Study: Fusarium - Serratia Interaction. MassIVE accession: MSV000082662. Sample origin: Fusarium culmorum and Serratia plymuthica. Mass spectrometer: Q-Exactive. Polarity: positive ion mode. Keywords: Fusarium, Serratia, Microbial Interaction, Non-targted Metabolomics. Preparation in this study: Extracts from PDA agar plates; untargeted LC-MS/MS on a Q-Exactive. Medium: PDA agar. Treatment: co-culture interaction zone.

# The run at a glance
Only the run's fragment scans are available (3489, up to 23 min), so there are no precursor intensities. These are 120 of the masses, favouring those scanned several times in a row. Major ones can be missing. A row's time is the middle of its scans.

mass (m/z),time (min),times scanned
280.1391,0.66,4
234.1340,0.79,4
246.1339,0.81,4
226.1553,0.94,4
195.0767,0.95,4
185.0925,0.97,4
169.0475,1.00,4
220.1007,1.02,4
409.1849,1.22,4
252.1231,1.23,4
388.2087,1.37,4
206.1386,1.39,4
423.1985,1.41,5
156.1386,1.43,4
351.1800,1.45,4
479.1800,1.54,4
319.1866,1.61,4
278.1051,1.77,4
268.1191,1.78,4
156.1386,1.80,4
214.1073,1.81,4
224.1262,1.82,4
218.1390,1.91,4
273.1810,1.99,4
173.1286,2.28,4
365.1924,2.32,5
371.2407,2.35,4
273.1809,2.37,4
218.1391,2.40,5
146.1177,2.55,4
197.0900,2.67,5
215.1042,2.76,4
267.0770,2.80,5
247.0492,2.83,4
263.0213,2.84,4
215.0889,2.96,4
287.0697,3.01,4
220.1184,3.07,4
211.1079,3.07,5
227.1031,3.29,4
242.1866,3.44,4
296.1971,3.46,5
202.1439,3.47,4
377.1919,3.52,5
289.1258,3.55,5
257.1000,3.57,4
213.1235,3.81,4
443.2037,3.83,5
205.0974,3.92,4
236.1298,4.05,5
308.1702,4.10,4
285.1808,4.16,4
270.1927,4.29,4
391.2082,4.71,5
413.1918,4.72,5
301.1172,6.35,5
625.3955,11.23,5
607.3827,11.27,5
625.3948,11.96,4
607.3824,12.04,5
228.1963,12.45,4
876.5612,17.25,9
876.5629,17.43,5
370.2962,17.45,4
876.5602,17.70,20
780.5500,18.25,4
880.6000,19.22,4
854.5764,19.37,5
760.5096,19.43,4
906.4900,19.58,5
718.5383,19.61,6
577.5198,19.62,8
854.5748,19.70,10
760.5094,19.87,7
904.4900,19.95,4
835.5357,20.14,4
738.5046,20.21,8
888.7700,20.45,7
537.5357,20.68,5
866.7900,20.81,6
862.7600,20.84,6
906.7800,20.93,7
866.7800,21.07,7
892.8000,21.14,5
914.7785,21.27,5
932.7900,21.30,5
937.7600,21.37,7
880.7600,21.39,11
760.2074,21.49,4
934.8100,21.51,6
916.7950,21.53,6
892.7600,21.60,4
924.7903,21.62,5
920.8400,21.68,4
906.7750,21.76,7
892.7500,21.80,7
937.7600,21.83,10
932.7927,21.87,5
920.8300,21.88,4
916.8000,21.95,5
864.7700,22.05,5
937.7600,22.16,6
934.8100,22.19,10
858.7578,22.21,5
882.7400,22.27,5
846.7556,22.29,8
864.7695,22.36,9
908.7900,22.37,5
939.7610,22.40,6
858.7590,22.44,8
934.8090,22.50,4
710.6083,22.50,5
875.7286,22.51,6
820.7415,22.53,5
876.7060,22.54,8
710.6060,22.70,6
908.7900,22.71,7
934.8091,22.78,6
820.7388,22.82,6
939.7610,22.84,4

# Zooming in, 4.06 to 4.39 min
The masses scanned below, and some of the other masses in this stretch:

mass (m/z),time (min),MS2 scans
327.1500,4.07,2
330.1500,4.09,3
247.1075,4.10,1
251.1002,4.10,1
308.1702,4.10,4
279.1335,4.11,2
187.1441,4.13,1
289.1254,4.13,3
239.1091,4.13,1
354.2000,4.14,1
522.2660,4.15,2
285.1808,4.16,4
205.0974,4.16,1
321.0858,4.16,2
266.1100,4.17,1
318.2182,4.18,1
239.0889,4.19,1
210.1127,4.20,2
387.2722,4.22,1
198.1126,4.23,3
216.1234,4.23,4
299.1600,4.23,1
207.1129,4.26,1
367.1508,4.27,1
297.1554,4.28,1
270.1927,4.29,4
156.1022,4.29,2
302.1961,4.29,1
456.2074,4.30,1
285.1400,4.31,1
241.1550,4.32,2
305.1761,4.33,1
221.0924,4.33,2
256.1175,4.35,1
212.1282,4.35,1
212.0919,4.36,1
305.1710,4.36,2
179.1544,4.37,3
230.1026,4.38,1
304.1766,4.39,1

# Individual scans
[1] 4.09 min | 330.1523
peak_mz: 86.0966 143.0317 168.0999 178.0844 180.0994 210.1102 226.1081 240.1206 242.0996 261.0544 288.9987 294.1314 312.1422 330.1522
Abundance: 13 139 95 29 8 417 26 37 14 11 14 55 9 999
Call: Ion C13H25NNaO7+, likely [M+Na]+ of C13H25NO7; structure open.
Annotated peaks: 143.0317: C4H8NaO4+; 168.0999: C7H15NNaO2+; 178.0844: C8H13NNaO2+; 210.1102: C9H17NNaO3+; 226.1081: C11H16NO4+; 240.1206: C10H19NNaO4+ loss of C3H6O3; 330.1522: C13H25NNaO7+ precursor

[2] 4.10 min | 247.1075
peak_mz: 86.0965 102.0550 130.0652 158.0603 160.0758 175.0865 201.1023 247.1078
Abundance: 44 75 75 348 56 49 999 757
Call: Ion C13H15N2O3+, likely [M+H]+ of C13H14N2O3; structure open. Likely class: Carboxylic acids and derivatives.
Annotated peaks: 102.0550: C4H8NO2+; 130.0652: C9H8N+; 158.0603: C10H8NO+ loss of C3H7NO2; 160.0758: C10H10NO+ loss of C3H5NO2; 175.0865: C10H11N2O+ loss of C3H4O2; 201.1023: C12H13N2O+ loss of CH2O2; 247.1078: C13H15N2O3+ precursor

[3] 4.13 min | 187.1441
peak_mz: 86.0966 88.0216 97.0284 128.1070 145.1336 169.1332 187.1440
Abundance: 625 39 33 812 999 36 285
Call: Best structure, with high confidence: N-(5-acetamidopentyl)acetamide, CC(=O)NCCCCCNC(C)=O (C9H18N2O2, [M+H]+). Likely class: Carboxylic acids and derivatives.
Annotated peaks: 86.0966: C5H12N+; 128.1070: C7H14NO+ (*CCCCCNC(C)=O); 145.1336: C7H17N2O+ loss of C2H2O; 187.1440: C9H19N2O2+ precursor
Chance of each structure for C9H18N2O2 [M+H]+: N-(5-acetamidopentyl)acetamide, CC(=O)NCCCCCNC(C)=O 1.00; other 0.00

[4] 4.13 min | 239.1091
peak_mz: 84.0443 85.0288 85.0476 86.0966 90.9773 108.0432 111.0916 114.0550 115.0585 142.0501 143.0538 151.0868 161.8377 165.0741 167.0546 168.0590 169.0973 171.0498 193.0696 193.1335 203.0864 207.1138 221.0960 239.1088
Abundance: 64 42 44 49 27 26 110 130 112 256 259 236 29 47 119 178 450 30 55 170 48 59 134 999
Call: Small ions: 85.0288 C4H5O2+.

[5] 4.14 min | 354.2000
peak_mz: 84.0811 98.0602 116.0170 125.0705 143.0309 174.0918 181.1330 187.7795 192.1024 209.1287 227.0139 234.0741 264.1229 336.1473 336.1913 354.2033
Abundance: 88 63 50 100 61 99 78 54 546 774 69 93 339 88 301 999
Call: Tentative composition C17H28N3O5+.
Annotated peaks: 84.0811: C5H10N+; 98.0602: C5H8NO+; 125.0705: C6H9N2O+; 174.0918: C11H12NO+; 181.1330: C10H17N2O+; 192.1024: C11H14NO2+; 209.1287: C11H17N2O2+; 264.1229: C14H18NO4+ loss of C3H10N2O; 336.1913: C17H26N3O4+ loss of H2O; 354.2033: C17H28N3O5+ precursor

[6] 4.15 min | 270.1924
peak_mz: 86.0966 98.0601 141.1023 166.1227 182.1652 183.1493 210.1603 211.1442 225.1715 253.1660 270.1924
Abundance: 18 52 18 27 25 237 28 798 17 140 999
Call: Ion formula C12H24N5O2+; adduct and structure open. Likely class: Carboxylic acids and derivatives.
Annotated peaks: 98.0601: C5H8NO+; 183.1493: C10H19N2O+ loss of C2H5N3O; 211.1442: C11H19N2O2+ loss of CH5N3; 253.1660: C12H21N4O2+ loss of NH3; 270.1924: C12H24N5O2+ precursor

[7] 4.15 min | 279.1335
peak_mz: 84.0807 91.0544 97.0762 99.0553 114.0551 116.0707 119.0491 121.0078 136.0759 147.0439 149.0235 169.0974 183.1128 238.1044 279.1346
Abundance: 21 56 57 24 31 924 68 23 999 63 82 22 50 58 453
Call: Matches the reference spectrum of tyrosyl-proline. Formula C14H18N2O4, ion [M+H]+, structure NC(Cc1ccc(O)cc1)C(=O)N1CCCC1C(=O)O.
Annotated peaks: 91.0544: C7H7+ benzyl/tropylium; 114.0551: C5H8NO2+ (*N1CCCC1C(=O)O); 116.0707: C5H10NO2+ (*N1CCCC1C(=O)O); 119.0491: C8H7O+; 136.0759: C8H10NO+ tyrosine immonium; 147.0439: C9H7O2+; 149.0235: C8H5O3+; 279.1346: C14H19N2O4+ precursor

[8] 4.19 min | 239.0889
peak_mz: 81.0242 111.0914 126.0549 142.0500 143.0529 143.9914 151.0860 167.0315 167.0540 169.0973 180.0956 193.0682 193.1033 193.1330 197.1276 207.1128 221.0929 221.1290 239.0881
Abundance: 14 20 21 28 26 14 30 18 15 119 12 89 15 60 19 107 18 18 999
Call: Tentative composition C10H16NaO5+. A better scan would help confirm this.

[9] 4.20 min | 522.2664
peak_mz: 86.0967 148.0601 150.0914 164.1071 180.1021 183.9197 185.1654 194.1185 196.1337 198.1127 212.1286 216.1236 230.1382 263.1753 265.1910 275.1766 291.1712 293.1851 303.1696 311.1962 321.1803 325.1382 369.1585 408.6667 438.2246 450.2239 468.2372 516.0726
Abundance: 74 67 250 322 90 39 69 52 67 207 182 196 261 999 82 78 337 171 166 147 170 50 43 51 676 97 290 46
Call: Precursor loses 3 H2O to 468.2372. Small ions: 86.0967 C5H12N+.

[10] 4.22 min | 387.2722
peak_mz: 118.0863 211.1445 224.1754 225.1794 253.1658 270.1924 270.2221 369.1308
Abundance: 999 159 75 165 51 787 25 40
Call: Tentative composition C17H35N6O4+.
Annotated peaks: 118.0863: C5H12NO2+; 211.1445: C11H19N2O2+; 224.1754: C12H22N3O+; 253.1658: C12H21N4O2+; 270.1924: C12H24N5O2+

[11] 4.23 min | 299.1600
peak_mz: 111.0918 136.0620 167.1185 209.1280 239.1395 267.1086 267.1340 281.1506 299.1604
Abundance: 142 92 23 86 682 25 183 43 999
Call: Tentative composition C14H23N2O5+.
Annotated peaks: 111.0918: C6H11N2+; 209.1280: C11H17N2O2+ loss of C3H6O3; 239.1395: C12H19N2O3+ loss of C2H4O2; 267.1340: C13H19N2O4+ loss of CH4O; 281.1506: C14H21N2O4+ loss of H2O; 299.1604: C14H23N2O5+ precursor

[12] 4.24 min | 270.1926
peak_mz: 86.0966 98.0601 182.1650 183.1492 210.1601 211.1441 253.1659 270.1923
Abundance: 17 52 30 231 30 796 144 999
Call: Ion formula C12H24N5O2+; adduct and structure open.
Annotated peaks: 98.0601: C5H8NO+; 183.1492: C10H19N2O+ loss of C2H5N3O; 211.1441: C11H19N2O2+ loss of CH5N3; 253.1659: C12H21N4O2+ loss of NH3; 270.1923: C12H24N5O2+ precursor

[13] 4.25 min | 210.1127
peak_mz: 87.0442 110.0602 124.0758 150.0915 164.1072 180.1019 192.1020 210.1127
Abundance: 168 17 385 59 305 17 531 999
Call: Ion formula C11H16NO3+; adduct and structure open.
Annotated peaks: 87.0442: C4H7O2+; 124.0758: C7H10NO+ loss of C4H6O2; 150.0915: C9H12NO+ loss of C2H4O2; 164.1072: C10H14NO+ loss of CH2O2; 192.1020: C11H14NO2+ loss of H2O; 210.1127: C11H16NO3+ precursor

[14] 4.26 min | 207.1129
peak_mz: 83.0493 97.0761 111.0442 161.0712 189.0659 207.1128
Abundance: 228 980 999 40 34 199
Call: Ion C11H15N2O2+, likely [M+H]+ of C11H14N2O2; structure open.
Annotated peaks: 83.0493: C5H7O+; 97.0761: C5H9N2+; 111.0442: C6H7O2+ loss of C5H8N2; 207.1128: C11H15N2O2+ precursor
Chance of each structure for C11H14N2O2 [M+H]+: [5-[(3,5-dimethylpyrazol-1-yl)methyl]furan-2-yl]methanol, Cc1cc(C)n(Cc2ccc(CO)o2)n1 0.41; [5-[(4,5-dimethylimidazol-1-yl)methyl]furan-2-yl]methanol, Cc1ncn(Cc2ccc(CO)o2)c1C 0.04; other 0.55

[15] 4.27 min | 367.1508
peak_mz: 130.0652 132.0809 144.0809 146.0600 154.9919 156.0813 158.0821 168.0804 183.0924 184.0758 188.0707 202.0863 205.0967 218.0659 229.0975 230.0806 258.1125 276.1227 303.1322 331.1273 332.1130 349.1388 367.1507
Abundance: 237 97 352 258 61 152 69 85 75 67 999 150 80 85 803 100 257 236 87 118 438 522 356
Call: Level 3: C17H22N2O7 | [M+H]+ | 1-beta-D-Glucopyranosyl-L-tryptophan or isomer | NC(Cc1cn(C2OC(CO)C(O)C(O)C2O)c2ccccc12)C(=O)O.
Annotated peaks: 130.0652: C9H8N+; 132.0809: C9H10N+; 144.0809: C10H10N+; 146.0600: C9H8NO+; 156.0813: C11H10N+; 168.0804: C12H10N+; 183.0924: C12H11N2+; 184.0758: C12H10NO+; 188.0707: C11H10NO2+; 202.0863: C12H12NO2+; 218.0659: C8H12NO6+; 229.0975: C13H13N2O2+; 230.0806: C13H12NO3+; 258.1125: C15H16NO3+; 276.1227: C15H18NO4+ loss of C2H5NO3; 332.1130: C17H18NO6+ loss of H2O + NH3; 367.1507: C17H23N2O7+ precursor

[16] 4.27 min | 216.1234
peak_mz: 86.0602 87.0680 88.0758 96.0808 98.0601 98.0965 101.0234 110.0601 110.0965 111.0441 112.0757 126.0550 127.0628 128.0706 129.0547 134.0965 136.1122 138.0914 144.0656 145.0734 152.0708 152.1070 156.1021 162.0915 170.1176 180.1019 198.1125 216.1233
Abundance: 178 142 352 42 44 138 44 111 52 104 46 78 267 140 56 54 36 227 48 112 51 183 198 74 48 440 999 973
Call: Ion C10H18NO4+, likely [M+H]+ of C10H17NO4; structure open.
Annotated peaks: 86.0602: C4H8NO+; 88.0758: C4H10NO+; 96.0808: C6H10N+; 98.0601: C5H8NO+; 98.0965: C6H12N+; 101.0234: C4H5O3+; 110.0601: C6H8NO+; 110.0965: C7H12N+; 111.0441: C6H7O2+; 112.0757: C6H10NO+; 126.0550: C6H8NO2+ loss of C4H10O2; 128.0706: C6H10NO2+ loss of C4H8O2; 129.0547: C6H9O3+ loss of C4H9NO; 134.0965: C9H12N+; 138.0914: C8H12NO+ loss of C2H6O3; 144.0656: C6H10NO3+ loss of C4H8O; 152.0708: C8H10NO2+; 152.1070: C9H14NO+ loss of CH2O2 + H2O; 156.1021: C8H14NO2+ loss of C2H4O2; 162.0915: C10H12NO+ loss of 3 H2O; 170.1176: C9H16NO2+ loss of CH2O2; 180.1019: C10H14NO2+ loss of 2 H2O; 198.1125: C10H16NO3+ loss of H2O; 216.1233: C10H18NO4+ precursor

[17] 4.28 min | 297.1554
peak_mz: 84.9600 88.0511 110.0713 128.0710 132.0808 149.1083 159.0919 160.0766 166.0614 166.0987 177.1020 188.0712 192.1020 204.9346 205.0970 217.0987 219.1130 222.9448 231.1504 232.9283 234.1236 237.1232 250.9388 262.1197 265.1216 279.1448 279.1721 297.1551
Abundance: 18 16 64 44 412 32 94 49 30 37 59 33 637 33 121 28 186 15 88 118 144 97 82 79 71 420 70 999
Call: Precursor loses H2O to 279.1448, H2O + NH3 to 262.1197. Formula candidates: C13H21N4O4+, score 0.81. The first would be C13H20N4O4 as [M+H]+. If C13H21N4O4+: assigned ions: 279.1448 C13H19N4O3+, 262.1197 C13H16N3O3+, 237.1232 C12H17N2O3+, 234.1236 C12H16N3O2+, 219.1130 C12H15N2O2+, 217.0987 C12H13N2O2+, 205.0970 C11H13N2O2+, 192.1020 C11H14NO2+, 188.0712 C11H10NO2+, 177.1020 C10H13N2O+, 166.0614 C7H8N3O2+, 160.0766 C10H10NO+, 159.0919 C10H11N2+, 149.1083 C9H13N2+, 132.0808 C9H10N+, 128.0710 C6H10NO2+, 110.0713 C5H8N3+.

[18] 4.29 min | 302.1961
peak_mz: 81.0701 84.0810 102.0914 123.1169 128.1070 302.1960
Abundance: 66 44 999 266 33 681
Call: [M+H]+ of C15H27NO5; best candidate, uncertain: CC1(C)CC(OC(=O)CCC(=O)O)CC(C)(C)N1CCO.
Annotated peaks: 81.0701: C6H9+; 84.0810: C5H10N+; 102.0914: C5H12NO+; 123.1169: C9H15+; 302.1960: C15H28NO5+ precursor
Chance of each structure for C15H27NO5 [M+H]+: CC1(C)CC(OC(=O)CCC(=O)O)CC(C)(C)N1CCO 0.66; CC1(C)CC(O)CC(C)(C)N1CCOC(=O)CCC(=O)O 0.05; CCON1C(C)(C)CC(OC(=O)CCC(=O)O)CC1(C)C 0.04; CC(O)N1C(C)(C)CC(OC(=O)CCC(=O)O)CC1(C)C 0.03; other 0.22

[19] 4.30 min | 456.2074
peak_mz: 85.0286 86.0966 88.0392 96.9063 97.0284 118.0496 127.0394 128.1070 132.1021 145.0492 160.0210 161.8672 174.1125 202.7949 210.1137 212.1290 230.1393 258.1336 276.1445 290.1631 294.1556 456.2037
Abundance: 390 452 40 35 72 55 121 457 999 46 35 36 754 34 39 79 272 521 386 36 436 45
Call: Ion C18H34NO12+, likely [M+H]+ of C18H33NO12; structure open.
Annotated peaks: 85.0286: C4H5O2+; 86.0966: C5H12N+; 88.0392: C3H6NO2+; 97.0284: C5H5O2+; 118.0496: C4H8NO3+; 127.0394: C6H7O3+; 128.1070: C7H14NO+; 132.1021: C6H14NO2+; 145.0492: C6H9O4+; 174.1125: C8H16NO3+; 212.1290: C11H18NO3+; 230.1393: C11H20NO4+; 258.1336: C12H20NO5+; 276.1445: C12H22NO6+; 294.1556: C12H24NO7+; 456.2037: C18H34NO12+ precursor
Chance of each structure for C18H33NO12 [M+H]+: CC(C)CC(NC1OC(CO)C(OC2OC(CO)C(O)C(O)C2O)C(O)C1O)C(=O)O 0.17; other 0.83

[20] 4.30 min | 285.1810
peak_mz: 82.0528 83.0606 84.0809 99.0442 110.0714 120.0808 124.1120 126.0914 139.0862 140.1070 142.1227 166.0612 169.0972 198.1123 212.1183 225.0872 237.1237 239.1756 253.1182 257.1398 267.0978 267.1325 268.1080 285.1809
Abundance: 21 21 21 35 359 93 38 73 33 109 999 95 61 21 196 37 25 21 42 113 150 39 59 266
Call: Tentative composition C14H25N2O4+.
Annotated peaks: 120.0808: C8H10N+; 126.0914: C7H12NO+; 140.1070: C8H14NO+; 142.1227: C8H16NO+; 169.0972: C8H13N2O2+; 285.1809: C14H25N2O4+ precursor

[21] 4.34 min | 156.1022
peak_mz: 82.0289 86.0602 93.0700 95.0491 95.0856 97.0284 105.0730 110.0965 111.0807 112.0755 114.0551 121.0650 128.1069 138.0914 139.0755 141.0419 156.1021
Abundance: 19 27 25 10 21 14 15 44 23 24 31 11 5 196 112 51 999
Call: Ion formula C8H14NO2+; adduct and structure open.
Annotated peaks: 82.0289: C4H4NO+ loss of C4H10O; 86.0602: C4H8NO+ loss of C4H6O; 93.0700: C7H9+ loss of CH5NO2; 95.0491: C6H7O+ loss of C2H7NO; 95.0856: C7H11+ loss of CH3NO2; 97.0284: C5H5O2+ loss of C3H9N; 110.0965: C7H12N+ loss of CH2O2; 111.0807: C7H11O+ loss of CH3NO; 112.0755: C6H10NO+ loss of C2H4O; 114.0551: C5H8NO2+ loss of C3H6; 121.0650: C8H9O+ loss of H2O + NH3; 138.0914: C8H12NO+ loss of H2O; 139.0755: C8H11O2+ loss of NH3; 156.1021: C8H14NO2+ precursor

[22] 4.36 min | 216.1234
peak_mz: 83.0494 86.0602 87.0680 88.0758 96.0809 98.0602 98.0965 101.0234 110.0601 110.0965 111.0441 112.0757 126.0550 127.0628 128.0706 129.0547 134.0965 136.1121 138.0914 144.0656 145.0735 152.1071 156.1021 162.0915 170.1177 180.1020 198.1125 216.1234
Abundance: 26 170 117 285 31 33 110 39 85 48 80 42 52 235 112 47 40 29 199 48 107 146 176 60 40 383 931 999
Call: Ion formula C10H18NO4+; adduct and structure open.
Annotated peaks: 86.0602: C4H8NO+; 88.0758: C4H10NO+; 98.0965: C6H12N+; 101.0234: C4H5O3+; 110.0601: C6H8NO+; 110.0965: C7H12N+; 111.0441: C6H7O2+; 112.0757: C6H10NO+; 126.0550: C6H8NO2+ loss of C4H10O2; 128.0706: C6H10NO2+ loss of C4H8O2; 129.0547: C6H9O3+ loss of C4H9NO; 134.0965: C9H12N+; 138.0914: C8H12NO+ loss of C2H6O3; 144.0656: C6H10NO3+ loss of C4H8O; 152.1071: C9H14NO+ loss of CH2O2 + H2O; 156.1021: C8H14NO2+ loss of C2H4O2; 162.0915: C10H12NO+ loss of 3 H2O; 170.1177: C9H16NO2+ loss of CH2O2; 180.1020: C10H14NO2+ loss of 2 H2O; 198.1125: C10H16NO3+ loss of H2O; 216.1234: C10H18NO4+ precursor

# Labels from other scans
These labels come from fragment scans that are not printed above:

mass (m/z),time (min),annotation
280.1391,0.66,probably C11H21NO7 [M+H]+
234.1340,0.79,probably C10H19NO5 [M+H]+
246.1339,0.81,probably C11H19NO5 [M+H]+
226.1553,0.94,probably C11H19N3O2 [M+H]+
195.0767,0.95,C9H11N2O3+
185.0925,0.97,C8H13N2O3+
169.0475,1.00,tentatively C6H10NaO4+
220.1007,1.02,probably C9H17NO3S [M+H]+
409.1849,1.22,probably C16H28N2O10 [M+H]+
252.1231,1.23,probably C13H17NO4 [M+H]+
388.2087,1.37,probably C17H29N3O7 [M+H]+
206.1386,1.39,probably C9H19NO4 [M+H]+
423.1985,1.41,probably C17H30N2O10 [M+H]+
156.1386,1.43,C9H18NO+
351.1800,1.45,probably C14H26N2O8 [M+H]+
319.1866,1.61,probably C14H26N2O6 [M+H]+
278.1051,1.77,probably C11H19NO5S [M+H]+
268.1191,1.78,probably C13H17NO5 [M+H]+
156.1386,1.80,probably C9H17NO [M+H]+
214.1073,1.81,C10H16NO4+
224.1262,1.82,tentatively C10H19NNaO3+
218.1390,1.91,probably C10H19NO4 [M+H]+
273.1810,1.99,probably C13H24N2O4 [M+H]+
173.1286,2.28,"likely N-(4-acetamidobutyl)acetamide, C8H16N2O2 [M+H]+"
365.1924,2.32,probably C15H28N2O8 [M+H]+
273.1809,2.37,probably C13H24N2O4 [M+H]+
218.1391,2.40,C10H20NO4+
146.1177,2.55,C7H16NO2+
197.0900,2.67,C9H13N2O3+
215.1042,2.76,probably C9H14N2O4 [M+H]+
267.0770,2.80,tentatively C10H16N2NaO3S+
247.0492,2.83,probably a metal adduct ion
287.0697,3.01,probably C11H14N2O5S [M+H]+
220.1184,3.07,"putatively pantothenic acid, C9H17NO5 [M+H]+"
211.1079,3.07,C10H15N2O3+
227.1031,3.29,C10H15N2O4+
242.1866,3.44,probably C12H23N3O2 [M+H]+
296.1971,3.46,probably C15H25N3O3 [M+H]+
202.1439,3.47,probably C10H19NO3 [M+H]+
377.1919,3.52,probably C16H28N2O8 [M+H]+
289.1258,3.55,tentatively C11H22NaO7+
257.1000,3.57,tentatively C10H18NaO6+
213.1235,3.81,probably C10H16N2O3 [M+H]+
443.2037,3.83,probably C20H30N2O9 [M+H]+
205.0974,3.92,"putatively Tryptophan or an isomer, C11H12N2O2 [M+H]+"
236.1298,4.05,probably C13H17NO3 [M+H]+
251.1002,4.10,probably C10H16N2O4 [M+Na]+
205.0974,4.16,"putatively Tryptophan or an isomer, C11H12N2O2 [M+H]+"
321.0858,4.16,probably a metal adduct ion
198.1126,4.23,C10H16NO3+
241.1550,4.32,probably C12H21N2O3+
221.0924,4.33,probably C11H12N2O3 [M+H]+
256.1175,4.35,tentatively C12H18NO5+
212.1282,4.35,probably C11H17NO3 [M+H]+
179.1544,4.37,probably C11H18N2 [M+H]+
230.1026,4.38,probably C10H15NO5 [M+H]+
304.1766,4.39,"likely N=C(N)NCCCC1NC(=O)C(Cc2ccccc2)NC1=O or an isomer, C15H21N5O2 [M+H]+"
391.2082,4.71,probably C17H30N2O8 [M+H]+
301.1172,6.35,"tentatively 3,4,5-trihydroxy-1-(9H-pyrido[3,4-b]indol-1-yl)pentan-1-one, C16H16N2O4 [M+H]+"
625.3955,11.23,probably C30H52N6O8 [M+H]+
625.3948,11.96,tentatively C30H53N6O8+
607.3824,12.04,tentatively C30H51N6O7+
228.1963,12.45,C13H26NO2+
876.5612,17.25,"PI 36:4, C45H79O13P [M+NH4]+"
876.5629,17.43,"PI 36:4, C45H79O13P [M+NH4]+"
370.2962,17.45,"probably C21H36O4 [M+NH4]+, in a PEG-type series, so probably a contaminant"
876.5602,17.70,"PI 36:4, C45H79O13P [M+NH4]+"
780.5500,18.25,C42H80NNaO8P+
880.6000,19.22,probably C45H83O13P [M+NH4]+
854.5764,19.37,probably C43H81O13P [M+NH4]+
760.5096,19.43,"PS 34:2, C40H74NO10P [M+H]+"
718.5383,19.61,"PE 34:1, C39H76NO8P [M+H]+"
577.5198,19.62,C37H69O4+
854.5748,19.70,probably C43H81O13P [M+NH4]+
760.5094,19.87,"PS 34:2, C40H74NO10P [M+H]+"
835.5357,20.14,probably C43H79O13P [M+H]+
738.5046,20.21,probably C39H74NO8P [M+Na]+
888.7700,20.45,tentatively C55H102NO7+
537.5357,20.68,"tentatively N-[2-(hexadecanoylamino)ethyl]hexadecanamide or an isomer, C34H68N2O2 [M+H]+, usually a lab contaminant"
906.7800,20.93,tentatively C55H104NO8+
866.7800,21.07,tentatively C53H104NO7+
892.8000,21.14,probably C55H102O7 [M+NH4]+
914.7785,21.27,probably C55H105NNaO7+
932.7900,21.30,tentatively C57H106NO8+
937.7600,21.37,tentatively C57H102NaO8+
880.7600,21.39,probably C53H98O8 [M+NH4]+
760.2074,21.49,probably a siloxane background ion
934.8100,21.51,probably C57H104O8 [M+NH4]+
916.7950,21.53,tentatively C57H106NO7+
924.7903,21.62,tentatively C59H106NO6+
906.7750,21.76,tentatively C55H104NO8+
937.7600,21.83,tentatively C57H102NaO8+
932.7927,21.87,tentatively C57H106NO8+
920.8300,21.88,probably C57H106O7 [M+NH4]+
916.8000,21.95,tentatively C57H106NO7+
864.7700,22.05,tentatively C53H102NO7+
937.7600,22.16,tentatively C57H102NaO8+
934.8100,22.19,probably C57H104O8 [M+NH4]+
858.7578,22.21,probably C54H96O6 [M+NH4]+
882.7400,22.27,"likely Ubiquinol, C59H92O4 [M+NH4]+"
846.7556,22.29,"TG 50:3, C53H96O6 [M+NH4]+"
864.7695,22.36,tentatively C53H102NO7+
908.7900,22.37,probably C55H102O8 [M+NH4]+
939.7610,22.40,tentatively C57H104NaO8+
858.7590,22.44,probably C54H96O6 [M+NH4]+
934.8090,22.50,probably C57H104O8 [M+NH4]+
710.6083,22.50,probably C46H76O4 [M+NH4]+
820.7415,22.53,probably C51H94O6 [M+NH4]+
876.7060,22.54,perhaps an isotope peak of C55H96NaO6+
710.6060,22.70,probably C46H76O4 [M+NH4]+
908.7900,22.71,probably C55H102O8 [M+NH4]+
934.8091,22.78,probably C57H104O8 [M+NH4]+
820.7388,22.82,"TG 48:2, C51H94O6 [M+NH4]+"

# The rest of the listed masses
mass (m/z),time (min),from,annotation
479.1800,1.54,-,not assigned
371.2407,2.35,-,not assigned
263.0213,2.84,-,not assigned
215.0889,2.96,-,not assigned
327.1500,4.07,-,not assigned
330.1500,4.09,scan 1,probably C13H25NO7 [M+Na]+
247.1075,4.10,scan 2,probably C13H14N2O3 [M+H]+
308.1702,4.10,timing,probably [M+H]+ of the molecule that gives 330.1500 (C13H25NO7)
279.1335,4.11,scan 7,"putatively tyrosyl-proline, C14H18N2O4 [M+H]+"
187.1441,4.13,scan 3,"N-(5-acetamidopentyl)acetamide, C9H18N2O2 [M+H]+"
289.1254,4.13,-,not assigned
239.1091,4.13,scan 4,not assigned
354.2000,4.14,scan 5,tentatively C17H28N3O5+
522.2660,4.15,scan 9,not assigned
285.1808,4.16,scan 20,tentatively C14H25N2O4+
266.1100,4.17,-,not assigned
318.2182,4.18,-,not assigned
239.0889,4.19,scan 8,tentatively C10H16NaO5+
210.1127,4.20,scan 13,C11H16NO3+
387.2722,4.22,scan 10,tentatively C17H35N6O4+
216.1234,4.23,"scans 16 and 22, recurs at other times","probably C10H17NO4 [M+H]+ (perhaps background, or a peak's tail)"
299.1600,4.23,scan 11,tentatively C14H23N2O5+
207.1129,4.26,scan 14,probably C11H14N2O2 [M+H]+
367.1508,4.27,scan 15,"tentatively 1-beta-D-Glucopyranosyl-L-tryptophan or an isomer, C17H22N2O7 [M+H]+"
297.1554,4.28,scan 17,not assigned
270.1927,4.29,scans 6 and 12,C12H24N5O2+
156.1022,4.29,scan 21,C8H14NO2+
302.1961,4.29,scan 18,"tentatively CC1(C)CC(OC(=O)CCC(=O)O)CC(C)(C)N1CCO, C15H27NO5 [M+H]+, usually a lab contaminant"
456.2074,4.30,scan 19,probably C18H33NO12 [M+H]+
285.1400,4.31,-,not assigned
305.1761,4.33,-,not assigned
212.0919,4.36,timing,probably [M+H-H2O]+ of the molecule that gives 230.1026 (C10H15NO5)
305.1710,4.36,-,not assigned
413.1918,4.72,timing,probably [M+Na]+ of the molecule that gives 391.2082 (C17H30N2O8)
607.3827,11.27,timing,probably [M+H-H2O]+ of the molecule that gives 625.3955 (C30H52N6O8)
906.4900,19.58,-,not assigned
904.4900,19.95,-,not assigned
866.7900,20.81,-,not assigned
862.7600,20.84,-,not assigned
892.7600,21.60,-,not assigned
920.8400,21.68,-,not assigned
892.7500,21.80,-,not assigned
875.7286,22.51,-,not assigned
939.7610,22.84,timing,probably [M+Na]+ of the molecule that gives 934.8091 (C57H104O8)

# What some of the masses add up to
- At 4.09 min, 2 masses probably come from one molecule, C13H25NO7: 330.1500 [M+Na]+ and 308.1702 [M+H]+.
- At 4.38 min, 2 masses probably come from one molecule, C10H15NO5: 230.1026 [M+H]+ and 212.0919 [M+H-H2O]+.
- At 4.71 min, 2 masses probably come from one molecule, C17H30N2O8: 391.2082 [M+H]+ and 413.1918 [M+Na]+.
- At 11.23 min, 2 masses probably come from one molecule, C30H52N6O8: 625.3955 [M+H]+ and 607.3827 [M+H-H2O]+.
- At 22.78 min, 2 masses probably come from one molecule, C57H104O8: 934.8091 [M+NH4]+ and 939.7610 [M+Na]+.